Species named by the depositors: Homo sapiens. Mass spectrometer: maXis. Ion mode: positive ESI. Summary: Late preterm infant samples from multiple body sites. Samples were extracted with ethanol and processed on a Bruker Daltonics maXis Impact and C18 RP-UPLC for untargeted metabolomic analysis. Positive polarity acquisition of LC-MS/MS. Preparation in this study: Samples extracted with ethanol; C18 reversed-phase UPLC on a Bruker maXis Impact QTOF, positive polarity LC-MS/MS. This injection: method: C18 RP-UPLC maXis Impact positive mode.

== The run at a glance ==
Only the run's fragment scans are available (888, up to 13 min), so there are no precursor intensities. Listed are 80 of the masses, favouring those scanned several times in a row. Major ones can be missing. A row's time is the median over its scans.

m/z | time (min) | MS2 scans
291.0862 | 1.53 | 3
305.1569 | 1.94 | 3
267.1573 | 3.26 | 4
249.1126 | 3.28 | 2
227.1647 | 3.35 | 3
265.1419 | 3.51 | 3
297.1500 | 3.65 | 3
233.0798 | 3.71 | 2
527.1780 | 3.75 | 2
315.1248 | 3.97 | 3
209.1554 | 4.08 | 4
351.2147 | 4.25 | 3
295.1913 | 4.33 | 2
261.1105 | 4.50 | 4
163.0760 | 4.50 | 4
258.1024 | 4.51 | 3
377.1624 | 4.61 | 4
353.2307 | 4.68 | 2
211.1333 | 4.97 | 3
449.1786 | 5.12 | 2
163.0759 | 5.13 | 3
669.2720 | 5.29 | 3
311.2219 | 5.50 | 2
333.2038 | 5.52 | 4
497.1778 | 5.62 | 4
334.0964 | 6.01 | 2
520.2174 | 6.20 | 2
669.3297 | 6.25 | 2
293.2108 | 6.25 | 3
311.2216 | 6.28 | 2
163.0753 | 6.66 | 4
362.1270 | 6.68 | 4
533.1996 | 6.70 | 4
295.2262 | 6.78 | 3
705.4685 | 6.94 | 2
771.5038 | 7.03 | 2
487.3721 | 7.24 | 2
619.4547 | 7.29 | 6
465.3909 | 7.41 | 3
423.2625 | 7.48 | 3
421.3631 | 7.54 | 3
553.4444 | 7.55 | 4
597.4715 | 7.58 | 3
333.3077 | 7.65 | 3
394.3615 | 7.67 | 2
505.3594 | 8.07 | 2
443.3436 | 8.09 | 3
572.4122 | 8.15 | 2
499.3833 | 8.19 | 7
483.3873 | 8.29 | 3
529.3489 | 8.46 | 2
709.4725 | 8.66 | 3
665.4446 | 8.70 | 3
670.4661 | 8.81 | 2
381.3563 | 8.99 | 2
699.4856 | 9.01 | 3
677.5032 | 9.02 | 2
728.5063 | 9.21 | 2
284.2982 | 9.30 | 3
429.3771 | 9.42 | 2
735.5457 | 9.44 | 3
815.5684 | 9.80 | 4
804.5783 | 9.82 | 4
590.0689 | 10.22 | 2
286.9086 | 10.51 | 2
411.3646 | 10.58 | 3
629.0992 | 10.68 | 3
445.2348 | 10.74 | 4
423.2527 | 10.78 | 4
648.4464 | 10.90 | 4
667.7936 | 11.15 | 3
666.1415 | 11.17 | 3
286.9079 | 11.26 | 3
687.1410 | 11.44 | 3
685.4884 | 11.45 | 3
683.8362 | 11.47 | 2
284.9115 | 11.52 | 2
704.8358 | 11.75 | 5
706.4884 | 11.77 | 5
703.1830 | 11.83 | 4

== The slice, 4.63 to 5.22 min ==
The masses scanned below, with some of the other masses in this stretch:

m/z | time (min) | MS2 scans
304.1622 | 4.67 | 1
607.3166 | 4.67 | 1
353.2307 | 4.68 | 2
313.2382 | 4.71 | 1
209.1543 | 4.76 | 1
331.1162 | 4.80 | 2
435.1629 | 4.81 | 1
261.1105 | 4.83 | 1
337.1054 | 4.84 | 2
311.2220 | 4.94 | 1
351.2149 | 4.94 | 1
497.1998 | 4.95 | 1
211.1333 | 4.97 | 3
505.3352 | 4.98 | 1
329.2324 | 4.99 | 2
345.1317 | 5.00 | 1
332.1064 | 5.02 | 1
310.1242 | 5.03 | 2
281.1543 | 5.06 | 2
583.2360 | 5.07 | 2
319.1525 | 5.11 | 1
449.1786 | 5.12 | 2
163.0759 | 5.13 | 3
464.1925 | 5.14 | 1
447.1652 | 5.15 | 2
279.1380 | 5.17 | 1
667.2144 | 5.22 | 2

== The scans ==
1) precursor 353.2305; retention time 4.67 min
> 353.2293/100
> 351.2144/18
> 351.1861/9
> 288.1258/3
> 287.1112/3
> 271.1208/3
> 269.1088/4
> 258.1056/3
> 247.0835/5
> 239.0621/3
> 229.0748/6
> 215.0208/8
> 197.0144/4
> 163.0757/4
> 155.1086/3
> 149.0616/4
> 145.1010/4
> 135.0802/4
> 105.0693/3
Best ion formula, uncertain: C20H33O5+. This scan alone may not settle the call.

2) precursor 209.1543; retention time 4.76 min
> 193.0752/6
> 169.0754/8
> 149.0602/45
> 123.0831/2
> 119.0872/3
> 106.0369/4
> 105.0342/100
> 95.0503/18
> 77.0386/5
The ion is C13H21O2+. Estimated probability 0.99.
Annotated peaks:
  77.0386 C6H5+ (C7H16O2 lost)
  95.0503 C6H7O+ (C7H14O lost)
  105.0342 C7H5O+

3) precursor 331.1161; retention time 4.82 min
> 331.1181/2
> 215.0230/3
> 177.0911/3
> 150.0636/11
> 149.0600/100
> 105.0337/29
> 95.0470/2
Ion C18H19O6+, likely [M+H]+ of C18H18O6; structure open. Estimated probability 0.92. Class: Benzene and substituted derivatives.
Annotated peaks:
  105.0337 C7H5O+
  149.0600 C9H9O2+ (C9H10O4 lost)
  331.1181 C18H19O6+ (precursor)
Structure candidates for C18H18O6 [M+H]+, most likely first:
  11% O=C(OCCOOCCOC(=O)c1ccccc1)c1ccccc1 (in silico)
  4% O=C(OCCOCCOC(=O)c1ccccc1O)c1ccccc1 (in silico)
  85% other

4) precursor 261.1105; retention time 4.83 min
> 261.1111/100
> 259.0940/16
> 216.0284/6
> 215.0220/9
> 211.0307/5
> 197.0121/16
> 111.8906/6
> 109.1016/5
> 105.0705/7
Best ion formula, uncertain: C13H18NaO4+.

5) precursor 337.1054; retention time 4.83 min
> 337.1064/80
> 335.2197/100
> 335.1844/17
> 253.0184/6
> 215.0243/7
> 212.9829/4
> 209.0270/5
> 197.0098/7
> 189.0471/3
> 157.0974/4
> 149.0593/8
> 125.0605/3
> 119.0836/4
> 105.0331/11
Best ion formula, uncertain: C18H18NaO5+. This scan alone may not settle the call.

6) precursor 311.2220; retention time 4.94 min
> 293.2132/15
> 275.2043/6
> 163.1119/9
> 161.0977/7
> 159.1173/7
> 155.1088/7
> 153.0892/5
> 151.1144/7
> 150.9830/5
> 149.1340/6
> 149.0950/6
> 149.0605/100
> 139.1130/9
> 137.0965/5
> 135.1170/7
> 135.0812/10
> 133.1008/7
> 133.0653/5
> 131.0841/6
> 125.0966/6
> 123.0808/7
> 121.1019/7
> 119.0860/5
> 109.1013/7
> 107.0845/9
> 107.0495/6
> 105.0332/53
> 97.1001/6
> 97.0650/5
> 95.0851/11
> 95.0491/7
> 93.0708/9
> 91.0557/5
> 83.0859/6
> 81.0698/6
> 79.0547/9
The ion is C18H31O4+. Estimated probability 0.90.
Annotated peaks:
  79.0547 C6H7+
  81.0698 C6H9+
  83.0859 C6H11+
  91.0557 C7H7+
  93.0708 C7H9+
  95.0491 C6H7O+
  95.0851 C7H11+
  97.0650 C6H9O+
  97.1001 C7H13+
  105.0332 C7H5O+
  107.0495 C7H7O+
  107.0845 C8H11+
  109.1013 C8H13+
  119.0860 C9H11+ (C9H20O4 lost)
  121.1019 C9H13+ (C9H18O4 lost)
  123.0808 C8H11O+ (C10H20O3 lost)
  125.0966 C8H13O+ (C10H18O3 lost)
  131.0841 C10H11+
  133.0653 C9H9O+
  133.1008 C10H13+ (C8H18O4 lost)
  135.0812 C9H11O+ (C9H20O3 lost)
  135.1170 C10H15+ (C8H16O4 lost)
  137.0965 C9H13O+ (C9H18O3 lost)
  139.1130 C9H15O+ (C9H16O3 lost)
  149.0605 C9H9O2+
  149.0950 C10H13O+ (C8H18O3 lost)
  149.1340 C11H17+ (C7H14O4 lost)
  155.1088 C9H15O2+ (C9H16O2 lost)
  159.1173 C12H15+
  161.0977 C11H13O+
  163.1119 C11H15O+ (C7H16O3 lost)
  275.2043 C18H27O2+ (2 H2O lost)
  293.2132 C18H29O3+ (H2O lost)

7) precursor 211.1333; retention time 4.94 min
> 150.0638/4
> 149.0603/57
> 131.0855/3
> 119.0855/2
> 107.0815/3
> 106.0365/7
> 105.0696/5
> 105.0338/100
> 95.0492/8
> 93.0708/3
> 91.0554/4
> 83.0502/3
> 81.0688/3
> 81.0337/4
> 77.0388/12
Ion C12H19O3+, likely [M+H]+ of C12H18O3; structure open. Estimated probability 0.85.
Annotated peaks:
  77.0388 C6H5+ (C6H14O3 lost)
  95.0492 C6H7O+ (C6H12O2 lost)
  105.0338 C7H5O+
  105.0696 C8H9+ (C4H10O3 lost)
  149.0603 C9H9O2+

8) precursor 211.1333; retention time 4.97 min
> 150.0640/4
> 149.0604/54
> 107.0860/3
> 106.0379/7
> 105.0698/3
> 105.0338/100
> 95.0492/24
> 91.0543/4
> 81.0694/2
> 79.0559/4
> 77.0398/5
Ion C12H19O3+, likely [M+H]+ of C12H18O3; structure open. Estimated probability 0.85.
Annotated peaks:
  77.0398 C6H5+ (C6H14O3 lost)
  95.0492 C6H7O+ (C6H12O2 lost)
  105.0338 C7H5O+
  149.0604 C9H9O2+

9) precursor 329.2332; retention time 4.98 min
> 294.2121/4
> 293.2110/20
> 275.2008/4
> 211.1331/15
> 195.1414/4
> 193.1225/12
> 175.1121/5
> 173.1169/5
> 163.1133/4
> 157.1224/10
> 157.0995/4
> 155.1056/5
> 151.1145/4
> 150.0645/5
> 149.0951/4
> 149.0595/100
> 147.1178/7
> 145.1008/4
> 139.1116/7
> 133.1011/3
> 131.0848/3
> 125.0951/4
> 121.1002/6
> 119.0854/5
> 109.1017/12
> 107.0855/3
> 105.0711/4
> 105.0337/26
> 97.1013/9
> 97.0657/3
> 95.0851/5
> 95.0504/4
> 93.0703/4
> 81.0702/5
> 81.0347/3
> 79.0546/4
A weak lead: FA 18:2;O3, C18H32O5, [M+H]+. Estimated probability 0.58.
Annotated peaks:
  81.0702 C6H9+
  93.0703 C7H9+
  95.0851 C7H11+
  97.1013 C7H13+
  105.0337 C7H5O+
  109.1017 C8H13+
  119.0854 C9H11+
  121.1002 C9H13+
  125.0951 C8H13O+
  139.1116 C9H15O+ (C9H18O4 lost)
  147.1178 C11H15+
  149.0595 C9H9O2+
  149.0951 C10H13O+
  155.1056 C9H15O2+ (C9H18O3 lost)
  157.1224 C9H17O2+ (C9H16O3 lost)
  163.1133 C11H15O+
  173.1169 C9H17O3+ (C9H16O2 lost)
  175.1121 C12H15O+
  211.1331 C12H19O3+ (C6H14O2 lost)
  275.2008 C18H27O2+ (3 H2O lost)
  293.2110 C18H29O3+ (2 H2O lost)

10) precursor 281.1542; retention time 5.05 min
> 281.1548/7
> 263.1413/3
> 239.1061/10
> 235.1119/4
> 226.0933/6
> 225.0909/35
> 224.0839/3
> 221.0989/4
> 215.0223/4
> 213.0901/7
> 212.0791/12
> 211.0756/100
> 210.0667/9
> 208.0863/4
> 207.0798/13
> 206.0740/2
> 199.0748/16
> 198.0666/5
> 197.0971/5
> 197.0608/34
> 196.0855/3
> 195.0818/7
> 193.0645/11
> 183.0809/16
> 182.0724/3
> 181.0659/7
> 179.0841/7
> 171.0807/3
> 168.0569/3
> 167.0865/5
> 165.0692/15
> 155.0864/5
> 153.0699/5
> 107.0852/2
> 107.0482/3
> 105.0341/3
Ion C19H21O2+, likely [M+H]+ of C19H20O2; structure open. Estimated probability 0.77.
Annotated peaks:
  153.0699 C12H9+ (C7H12O2 lost)
  155.0864 C12H11+ (C7H10O2 lost)
  165.0692 C13H9+ (C6H12O2 lost)
  167.0865 C13H11+ (C6H10O2 lost)
  179.0841 C14H11+ (C5H10O2 lost)
  181.0659 C13H9O+ (C6H12O lost)
  183.0809 C13H11O+ (C6H10O lost)
  193.0645 C14H9O+ (C5H12O lost)
  195.0818 C14H11O+ (C5H10O lost)
  197.0608 C13H9O2+ (C6H12 lost)
  197.0971 C14H13O+ (C5H8O lost)
  199.0748 C13H11O2+ (C6H10 lost)
  207.0798 C15H11O+ (C4H10O lost)
  211.0756 C14H11O2+ (C5H10 lost)
  213.0901 C14H13O2+ (C5H8 lost)
  221.0989 C16H13O+ (C3H8O lost)
  225.0909 C15H13O2+ (C4H8 lost)
  235.1119 C17H15O+ (C2H6O lost)
  239.1061 C16H15O2+ (C3H6 lost)
  281.1548 C19H21O2+ (precursor)

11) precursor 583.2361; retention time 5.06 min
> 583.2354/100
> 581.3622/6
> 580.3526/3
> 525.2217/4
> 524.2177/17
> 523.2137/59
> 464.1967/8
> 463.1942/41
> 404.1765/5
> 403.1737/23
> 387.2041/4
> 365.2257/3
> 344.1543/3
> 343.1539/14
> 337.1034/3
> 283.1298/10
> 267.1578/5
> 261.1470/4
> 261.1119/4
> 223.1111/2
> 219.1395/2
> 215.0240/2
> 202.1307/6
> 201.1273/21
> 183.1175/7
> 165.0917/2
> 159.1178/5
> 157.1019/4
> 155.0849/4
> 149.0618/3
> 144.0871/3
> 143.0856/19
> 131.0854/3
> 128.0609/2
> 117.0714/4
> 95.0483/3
Best ion formula, uncertain: C26H40NaO13+. Estimated probability 0.58.
Annotated peaks:
  117.0714 C9H9+
  131.0854 C10H11+
  143.0856 C11H11+
  149.0618 C9H9O2+
  157.1019 C12H13+
  159.1178 C12H15+
  183.1175 C14H15+
  219.1395 C14H19O2+
  283.1298 C16H20NaO3+
  343.1539 C18H24NaO5+
  403.1737 C20H28NaO7+ (C6H12O6 lost)
  523.2137 C24H36NaO11+ (C2H4O2 lost)
  583.2354 C26H40NaO13+ (precursor)

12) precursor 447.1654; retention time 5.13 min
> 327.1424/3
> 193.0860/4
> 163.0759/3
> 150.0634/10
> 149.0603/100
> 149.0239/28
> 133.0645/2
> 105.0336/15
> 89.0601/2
The ion is C23H27O9+. This ion alone may not settle the call. Estimated probability 0.92.
Annotated peaks:
  105.0336 C7H5O+
  149.0239 C8H5O3+
  149.0603 C9H9O2+
  193.0860 C11H13O3+

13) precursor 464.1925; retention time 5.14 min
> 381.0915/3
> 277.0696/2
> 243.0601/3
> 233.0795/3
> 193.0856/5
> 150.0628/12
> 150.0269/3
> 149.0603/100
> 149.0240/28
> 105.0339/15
Ion C23H30NO9+, likely [M+NH4]+ of C23H26O9; structure open. Estimated probability 0.98. Class: Benzene and substituted derivatives.
Annotated peaks:
  105.0339 C7H5O+
  149.0240 C8H5O3+
  149.0603 C9H9O2+
  193.0856 C11H13O3+
Structure candidates for C23H26O9 [M+NH4]+, most likely first:
  23% O=C(OCCOCCOC(=O)c1ccccc1C(=O)OCCOCCO)c1ccccc1 (in silico)
  77% other

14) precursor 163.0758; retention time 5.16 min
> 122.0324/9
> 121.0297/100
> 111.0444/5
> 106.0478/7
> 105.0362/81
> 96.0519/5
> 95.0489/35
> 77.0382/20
The ion is C10H11O2+. Estimated probability 0.97.
Annotated peaks:
  77.0382 C6H5+ (C4H6O2 lost)
  95.0489 C6H7O+ (C4H4O lost)
  111.0444 C6H7O2+ (C4H4 lost)
  121.0297 C7H5O2+ (C3H6 lost)

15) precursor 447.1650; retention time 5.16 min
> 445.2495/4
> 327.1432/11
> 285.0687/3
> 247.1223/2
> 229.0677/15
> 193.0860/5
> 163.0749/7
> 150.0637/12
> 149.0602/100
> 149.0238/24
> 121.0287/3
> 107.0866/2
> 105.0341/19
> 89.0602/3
Elutes with scan 13, and together they fit one molecule, C23H26O9, as [M+NH4]+ there and [M+H]+ here. That would make the ion C23H27O9+.
Annotated peaks:
  105.0341 C7H5O+
  149.0238 C8H5O3+
  149.0602 C9H9O2+
  163.0749 C10H11O2+
  193.0860 C11H13O3+
  229.0677 C17H9O+
  327.1432 C16H23O7+ (C7H4O2 lost)
Structure candidates for C23H26O9 [M+H]+, most likely first:
  13% O=C(OCCOCCOCCOCCOC(=O)c1ccccc1C(=O)O)c1ccccc1 (in silico)
  6% O=C(OCCOCCOC(=O)c1ccccc1C(=O)OCCOCCO)c1ccccc1 (in silico)
  81% other

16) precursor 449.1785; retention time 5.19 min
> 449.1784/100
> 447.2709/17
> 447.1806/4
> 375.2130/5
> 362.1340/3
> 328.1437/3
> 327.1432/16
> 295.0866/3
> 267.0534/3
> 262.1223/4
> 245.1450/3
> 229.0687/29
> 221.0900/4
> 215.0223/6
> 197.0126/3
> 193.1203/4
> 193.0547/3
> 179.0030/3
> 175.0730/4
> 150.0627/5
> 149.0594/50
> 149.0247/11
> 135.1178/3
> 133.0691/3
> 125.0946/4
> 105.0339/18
Best ion formula, uncertain: C21H30NaO9+. This scan alone may not settle the call. Estimated probability 0.86.
Annotated peaks:
  105.0339 C7H5O+
  135.1178 C10H15+
  149.0247 C8H5O3+
  175.0730 C9H12NaO2+
  193.1203 C10H18NaO2+
  267.0534 C12H11O7+ (C9H19NaO2 lost)
  449.1784 C21H30NaO9+ (precursor)

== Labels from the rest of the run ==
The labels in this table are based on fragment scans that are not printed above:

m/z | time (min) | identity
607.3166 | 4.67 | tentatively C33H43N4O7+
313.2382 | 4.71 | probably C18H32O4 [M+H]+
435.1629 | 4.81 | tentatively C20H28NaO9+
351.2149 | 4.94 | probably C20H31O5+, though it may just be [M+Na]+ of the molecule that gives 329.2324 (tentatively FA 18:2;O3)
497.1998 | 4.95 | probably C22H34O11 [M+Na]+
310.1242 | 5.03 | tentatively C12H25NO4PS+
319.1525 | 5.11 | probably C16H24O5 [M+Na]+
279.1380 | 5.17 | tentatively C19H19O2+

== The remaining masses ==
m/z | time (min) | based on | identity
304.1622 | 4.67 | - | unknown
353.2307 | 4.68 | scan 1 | tentatively C20H33O5+
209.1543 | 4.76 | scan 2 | C13H21O2+
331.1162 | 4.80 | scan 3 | probably C18H18O6 [M+H]+
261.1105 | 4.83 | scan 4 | tentatively C13H18NaO4+
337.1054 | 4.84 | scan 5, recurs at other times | tentatively C18H18NaO5+ (perhaps background, or a peak's tail)
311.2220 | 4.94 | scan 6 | C18H31O4+
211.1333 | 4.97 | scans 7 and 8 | probably C12H18O3 [M+H]+
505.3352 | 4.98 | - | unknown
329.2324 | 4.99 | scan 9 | tentatively FA 18:2;O3, C18H32O5 [M+H]+
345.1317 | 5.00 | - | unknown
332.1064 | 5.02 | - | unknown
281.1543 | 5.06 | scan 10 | probably C19H20O2 [M+H]+
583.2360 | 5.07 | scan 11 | tentatively C26H40NaO13+
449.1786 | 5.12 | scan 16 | tentatively C21H30NaO9+
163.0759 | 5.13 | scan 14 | C10H11O2+
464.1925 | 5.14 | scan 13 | probably C23H26O9 [M+NH4]+
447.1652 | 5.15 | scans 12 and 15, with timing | probably [M+H]+ of the molecule that gives 464.1925 (C23H26O9)
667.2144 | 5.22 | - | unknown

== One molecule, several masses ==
- At 5.14 min, 2 masses probably come from one molecule, C23H26O9: 464.1925 [M+NH4]+ and 447.1652 [M+H]+.